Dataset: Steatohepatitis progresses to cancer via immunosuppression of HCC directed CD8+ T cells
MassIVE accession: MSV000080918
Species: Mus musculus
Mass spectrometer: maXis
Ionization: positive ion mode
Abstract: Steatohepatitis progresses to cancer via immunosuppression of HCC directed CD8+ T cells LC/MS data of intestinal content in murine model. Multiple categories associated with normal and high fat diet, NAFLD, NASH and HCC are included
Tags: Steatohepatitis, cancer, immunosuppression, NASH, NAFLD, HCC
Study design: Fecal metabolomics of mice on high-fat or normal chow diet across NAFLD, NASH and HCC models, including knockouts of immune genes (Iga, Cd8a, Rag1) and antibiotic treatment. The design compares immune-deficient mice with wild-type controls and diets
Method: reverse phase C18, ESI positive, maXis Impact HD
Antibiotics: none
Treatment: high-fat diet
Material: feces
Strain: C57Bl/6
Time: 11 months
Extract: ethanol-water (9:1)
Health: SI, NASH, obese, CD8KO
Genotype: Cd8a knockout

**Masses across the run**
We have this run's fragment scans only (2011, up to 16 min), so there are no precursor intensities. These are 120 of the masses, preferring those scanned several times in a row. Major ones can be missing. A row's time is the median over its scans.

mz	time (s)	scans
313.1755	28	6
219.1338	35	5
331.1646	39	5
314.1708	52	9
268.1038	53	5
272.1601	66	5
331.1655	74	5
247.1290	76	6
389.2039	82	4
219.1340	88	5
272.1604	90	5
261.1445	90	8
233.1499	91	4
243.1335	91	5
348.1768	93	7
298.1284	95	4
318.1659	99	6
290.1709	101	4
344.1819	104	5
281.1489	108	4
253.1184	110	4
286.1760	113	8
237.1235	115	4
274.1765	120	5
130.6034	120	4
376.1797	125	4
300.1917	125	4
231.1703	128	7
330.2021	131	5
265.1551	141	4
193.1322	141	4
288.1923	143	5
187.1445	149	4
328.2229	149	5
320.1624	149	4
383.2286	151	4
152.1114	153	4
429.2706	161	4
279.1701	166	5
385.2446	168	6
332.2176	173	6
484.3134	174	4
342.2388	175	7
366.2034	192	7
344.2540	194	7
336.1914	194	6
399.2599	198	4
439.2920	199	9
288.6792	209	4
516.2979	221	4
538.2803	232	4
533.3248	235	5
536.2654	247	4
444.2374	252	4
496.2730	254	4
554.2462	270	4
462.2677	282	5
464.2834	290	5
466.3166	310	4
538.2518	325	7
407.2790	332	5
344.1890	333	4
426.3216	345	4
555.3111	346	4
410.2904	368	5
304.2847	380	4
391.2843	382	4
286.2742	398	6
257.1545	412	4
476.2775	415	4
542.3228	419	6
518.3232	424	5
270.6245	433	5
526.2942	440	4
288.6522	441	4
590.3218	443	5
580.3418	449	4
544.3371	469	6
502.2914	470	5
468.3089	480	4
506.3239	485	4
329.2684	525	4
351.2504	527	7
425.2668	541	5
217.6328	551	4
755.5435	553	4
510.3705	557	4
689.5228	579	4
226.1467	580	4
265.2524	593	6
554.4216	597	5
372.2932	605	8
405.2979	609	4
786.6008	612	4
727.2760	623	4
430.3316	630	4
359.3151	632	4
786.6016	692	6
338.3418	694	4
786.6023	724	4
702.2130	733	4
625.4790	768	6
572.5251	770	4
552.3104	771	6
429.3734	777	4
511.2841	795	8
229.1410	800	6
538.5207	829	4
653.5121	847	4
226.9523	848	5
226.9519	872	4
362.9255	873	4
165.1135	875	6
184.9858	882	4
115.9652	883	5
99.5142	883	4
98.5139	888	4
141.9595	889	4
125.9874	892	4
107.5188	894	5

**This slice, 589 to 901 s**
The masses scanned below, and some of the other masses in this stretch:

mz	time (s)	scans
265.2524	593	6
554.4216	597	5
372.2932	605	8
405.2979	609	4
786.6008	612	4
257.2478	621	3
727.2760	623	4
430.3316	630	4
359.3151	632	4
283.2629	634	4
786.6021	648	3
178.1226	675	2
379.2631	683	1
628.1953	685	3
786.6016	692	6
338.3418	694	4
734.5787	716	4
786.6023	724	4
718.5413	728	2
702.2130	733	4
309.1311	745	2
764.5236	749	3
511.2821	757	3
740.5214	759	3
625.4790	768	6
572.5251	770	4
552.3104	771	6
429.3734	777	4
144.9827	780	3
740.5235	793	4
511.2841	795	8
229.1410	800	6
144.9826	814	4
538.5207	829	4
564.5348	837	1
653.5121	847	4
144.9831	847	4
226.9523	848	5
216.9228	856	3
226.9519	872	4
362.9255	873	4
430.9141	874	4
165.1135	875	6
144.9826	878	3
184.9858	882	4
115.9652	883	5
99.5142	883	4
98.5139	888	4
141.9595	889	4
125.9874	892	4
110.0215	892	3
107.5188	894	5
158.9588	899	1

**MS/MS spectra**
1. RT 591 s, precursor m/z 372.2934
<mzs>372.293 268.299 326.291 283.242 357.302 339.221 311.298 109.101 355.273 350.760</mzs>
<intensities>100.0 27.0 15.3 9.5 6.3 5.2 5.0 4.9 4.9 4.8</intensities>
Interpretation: Ion formula C21H42NO2S+; adduct and structure open. This scan alone may not settle the call.

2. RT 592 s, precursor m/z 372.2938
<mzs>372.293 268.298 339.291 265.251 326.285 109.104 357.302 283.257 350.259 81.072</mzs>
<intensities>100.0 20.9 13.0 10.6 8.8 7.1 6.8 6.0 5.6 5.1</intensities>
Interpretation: Tentative composition C21H42NO2S+. This scan alone may not settle the call.

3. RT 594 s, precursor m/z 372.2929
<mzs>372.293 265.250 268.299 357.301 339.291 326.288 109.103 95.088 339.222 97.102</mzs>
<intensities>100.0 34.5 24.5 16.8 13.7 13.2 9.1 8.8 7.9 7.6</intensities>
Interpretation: Ion formula C21H42NO2S+; adduct and structure open. This scan alone may not settle the call.

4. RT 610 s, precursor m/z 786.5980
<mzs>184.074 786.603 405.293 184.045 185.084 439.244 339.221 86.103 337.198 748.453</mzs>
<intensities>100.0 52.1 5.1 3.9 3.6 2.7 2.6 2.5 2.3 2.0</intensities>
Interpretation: phosphatidylcholine; PC 36:2; C44H84NO8P; [M+H]+. Sum composition; the individual chains are not resolved.
Assigned peaks:
  786.603: precursor
  184.074: C5H15NO4P+

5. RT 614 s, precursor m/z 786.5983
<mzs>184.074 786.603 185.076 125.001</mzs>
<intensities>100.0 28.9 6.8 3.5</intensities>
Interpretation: phosphatidylcholine; PC 36:2; C44H84NO8P; [M+H]+.
Assigned peaks:
  786.603: precursor
  184.074: C5H15NO4P+

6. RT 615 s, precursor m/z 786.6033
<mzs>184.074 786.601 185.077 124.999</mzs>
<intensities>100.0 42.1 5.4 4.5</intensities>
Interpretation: Fragments are those of a phosphatidylcholine. Mass fits PC 36:2, C44H84NO8P, as [M+H]+.
Assigned peaks:
  786.601: precursor
  184.074: C5H15NO4P+
  124.999: C2H6O4P+

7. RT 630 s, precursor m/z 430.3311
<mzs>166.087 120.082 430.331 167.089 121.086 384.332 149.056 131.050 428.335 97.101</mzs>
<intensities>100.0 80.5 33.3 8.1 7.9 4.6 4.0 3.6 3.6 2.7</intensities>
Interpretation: C27H44NO3+; most likely C27H43NO3 as [M+H]+. No structure assigned.
Assigned peaks:
  430.331: precursor
  166.087: C9H12NO2+
  120.082: C8H10N+

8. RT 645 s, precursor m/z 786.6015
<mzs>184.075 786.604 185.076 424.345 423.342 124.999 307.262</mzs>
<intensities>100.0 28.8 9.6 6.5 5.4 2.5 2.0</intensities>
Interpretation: [M+H]+ of PC 36:2, C44H84NO8P (rule-based lipid annotation).
Assigned peaks:
  786.604: precursor
  424.345: C25H46NO4+
  184.075: C5H15NO4P+

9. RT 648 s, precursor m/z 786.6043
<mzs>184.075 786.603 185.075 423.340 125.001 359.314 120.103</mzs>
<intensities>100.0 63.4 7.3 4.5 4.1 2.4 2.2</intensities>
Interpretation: Fragments are those of a phosphatidylcholine. Mass fits PC 36:2, C44H84NO8P, as [M+H]+.
Assigned peaks:
  786.603: precursor
  184.075: C5H15NO4P+
  125.001: C2H6O4P+

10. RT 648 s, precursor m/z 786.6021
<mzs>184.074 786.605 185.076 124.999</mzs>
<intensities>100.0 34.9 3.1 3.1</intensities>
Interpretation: [M+H]+ of PC 36:2, C44H84NO8P (rule-based lipid annotation). Only the total of carbons and double bonds is known.
Assigned peaks:
  786.605: precursor
  184.074: C5H15NO4P+

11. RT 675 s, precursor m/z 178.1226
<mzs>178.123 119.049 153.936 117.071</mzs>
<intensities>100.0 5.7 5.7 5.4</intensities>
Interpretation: Ion formula C11H16NO+; adduct and structure open.
Assigned peaks:
  178.123: precursor
  119.049: C8H7O+ loss of C3H9N
  117.071: C9H9+ loss of C2H7NO

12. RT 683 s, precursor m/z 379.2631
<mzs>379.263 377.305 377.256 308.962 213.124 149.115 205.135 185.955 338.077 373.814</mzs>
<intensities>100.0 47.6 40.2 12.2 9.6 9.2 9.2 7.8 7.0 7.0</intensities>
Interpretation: Tentative composition C24H36NaO2+. This ion alone may not settle the call.

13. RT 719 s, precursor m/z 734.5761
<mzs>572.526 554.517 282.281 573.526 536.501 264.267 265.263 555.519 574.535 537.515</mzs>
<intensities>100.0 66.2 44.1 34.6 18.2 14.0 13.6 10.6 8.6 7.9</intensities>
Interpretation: C40H80NO10+; most likely C40H79NO10 as [M+H]+. No structure assigned. Likely class: Sphingolipids.
Assigned peaks:
  573.526: C38H69O3+
  572.526: C34H70NO5+
  554.517: C34H68NO4+
  282.281: C18H36NO+

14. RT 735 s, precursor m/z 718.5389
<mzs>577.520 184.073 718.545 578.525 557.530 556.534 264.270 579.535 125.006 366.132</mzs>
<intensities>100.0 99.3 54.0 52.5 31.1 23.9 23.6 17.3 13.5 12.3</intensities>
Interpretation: Ion formula C39H77NO8P+; adduct and structure open.
Assigned peaks:
  718.545: precursor
  579.535: C37H71O4+
  577.520: C37H69O4+
  557.530: C38H69O2+
  556.534: C34H70NO4+
  366.132: C14H25NO8P+
  264.270: C18H34N+
  184.073: C5H15NO4P+

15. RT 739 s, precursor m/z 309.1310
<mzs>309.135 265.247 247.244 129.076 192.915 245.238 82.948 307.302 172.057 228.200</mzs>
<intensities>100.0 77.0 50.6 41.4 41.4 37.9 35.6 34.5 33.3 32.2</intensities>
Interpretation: Unassigned.

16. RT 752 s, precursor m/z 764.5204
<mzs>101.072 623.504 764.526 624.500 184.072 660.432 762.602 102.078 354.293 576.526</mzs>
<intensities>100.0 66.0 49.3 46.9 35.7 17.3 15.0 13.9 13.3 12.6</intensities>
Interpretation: Tentative composition C43H75NO8P+.

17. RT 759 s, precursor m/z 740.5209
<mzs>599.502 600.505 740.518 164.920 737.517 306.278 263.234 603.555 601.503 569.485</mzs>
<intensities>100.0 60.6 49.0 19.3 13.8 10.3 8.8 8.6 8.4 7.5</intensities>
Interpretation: [M+H]+ of PE 36:4, C41H74NO8P (rule-based lipid annotation). Only the total of carbons and double bonds is known.
Assigned peaks:
  740.518: precursor
  599.502: C39H67O4+

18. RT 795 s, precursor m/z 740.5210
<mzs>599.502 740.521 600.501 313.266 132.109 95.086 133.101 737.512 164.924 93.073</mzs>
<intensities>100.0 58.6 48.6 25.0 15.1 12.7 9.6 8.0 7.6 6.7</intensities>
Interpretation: phosphatidylethanolamine; PE 36:4; C41H74NO8P; [M+H]+.
Assigned peaks:
  740.521: precursor
  600.501: C38H66NO4+
  133.101: C10H13+
  95.086: C7H11+

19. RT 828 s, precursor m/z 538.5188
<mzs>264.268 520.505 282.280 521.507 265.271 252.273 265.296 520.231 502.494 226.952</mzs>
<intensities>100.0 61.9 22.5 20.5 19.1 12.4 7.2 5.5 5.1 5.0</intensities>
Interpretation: [M+H]+ of Cer 18:1;O2/16:0, C34H67NO3 (rule-based lipid annotation). Double-bond positions are not determined.
Assigned peaks:
  282.280: C18H36NO+
  264.268: C18H34N+

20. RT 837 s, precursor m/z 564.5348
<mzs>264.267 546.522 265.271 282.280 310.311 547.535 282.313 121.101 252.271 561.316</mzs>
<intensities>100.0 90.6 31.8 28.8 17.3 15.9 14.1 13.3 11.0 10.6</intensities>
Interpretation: ceramide; Cer 18:1;O2/18:1; C36H69NO3; [M+H]+.
Assigned peaks:
  310.311: C20H40NO+
  282.280: C18H36NO+
  252.271: C17H34N+
  121.101: C9H13+

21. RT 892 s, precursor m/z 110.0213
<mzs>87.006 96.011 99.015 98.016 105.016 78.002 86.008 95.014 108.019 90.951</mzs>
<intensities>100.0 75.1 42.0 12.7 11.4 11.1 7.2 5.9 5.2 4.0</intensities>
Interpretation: Not annotated.

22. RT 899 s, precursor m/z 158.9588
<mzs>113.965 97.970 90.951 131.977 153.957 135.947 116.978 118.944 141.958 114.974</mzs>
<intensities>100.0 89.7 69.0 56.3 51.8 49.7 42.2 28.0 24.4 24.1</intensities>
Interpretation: Reads as inorganic or metal-containing ion.

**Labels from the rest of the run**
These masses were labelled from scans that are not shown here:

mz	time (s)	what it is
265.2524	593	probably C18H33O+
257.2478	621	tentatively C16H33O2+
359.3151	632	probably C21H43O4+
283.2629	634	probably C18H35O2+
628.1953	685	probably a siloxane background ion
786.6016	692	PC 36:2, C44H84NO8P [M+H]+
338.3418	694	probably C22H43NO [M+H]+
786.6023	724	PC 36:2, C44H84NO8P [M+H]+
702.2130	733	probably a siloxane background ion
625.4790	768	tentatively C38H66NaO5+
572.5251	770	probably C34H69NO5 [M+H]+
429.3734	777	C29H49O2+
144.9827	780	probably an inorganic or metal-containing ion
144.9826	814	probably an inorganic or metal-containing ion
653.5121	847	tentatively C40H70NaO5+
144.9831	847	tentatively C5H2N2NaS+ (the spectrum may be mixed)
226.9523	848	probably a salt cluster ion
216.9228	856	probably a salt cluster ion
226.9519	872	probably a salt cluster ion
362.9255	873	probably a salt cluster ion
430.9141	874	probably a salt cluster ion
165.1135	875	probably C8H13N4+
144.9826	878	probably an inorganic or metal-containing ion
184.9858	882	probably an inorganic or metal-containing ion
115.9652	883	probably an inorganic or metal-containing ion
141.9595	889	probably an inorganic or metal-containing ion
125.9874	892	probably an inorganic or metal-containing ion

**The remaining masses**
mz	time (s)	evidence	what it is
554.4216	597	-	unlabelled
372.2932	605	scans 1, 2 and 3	probably C21H42NO2S+
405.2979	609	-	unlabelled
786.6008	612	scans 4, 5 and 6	PC 36:2, C44H84NO8P [M+H]+
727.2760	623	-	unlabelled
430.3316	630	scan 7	probably C27H43NO3 [M+H]+
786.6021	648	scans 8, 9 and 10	PC 36:2, C44H84NO8P [M+H]+
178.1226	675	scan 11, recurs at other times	C11H16NO+ (perhaps background, or a peak's tail)
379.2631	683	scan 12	tentatively C24H36NaO2+
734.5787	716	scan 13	probably C40H79NO10 [M+H]+
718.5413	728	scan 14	C39H77NO8P+
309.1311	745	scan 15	unlabelled
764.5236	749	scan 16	tentatively C43H75NO8P+
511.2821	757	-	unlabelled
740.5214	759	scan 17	PE 36:4, C41H74NO8P [M+H]+
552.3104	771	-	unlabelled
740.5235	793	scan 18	PE 36:4, C41H74NO8P [M+H]+
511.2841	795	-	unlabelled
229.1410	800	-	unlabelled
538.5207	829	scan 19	Cer 18:1;O2/16:0, C34H67NO3 [M+H]+
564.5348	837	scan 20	Cer 18:1;O2/18:1, C36H69NO3 [M+H]+
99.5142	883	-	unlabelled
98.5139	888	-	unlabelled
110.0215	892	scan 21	unlabelled
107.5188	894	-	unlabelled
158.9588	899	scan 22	probably an inorganic or metal-containing ion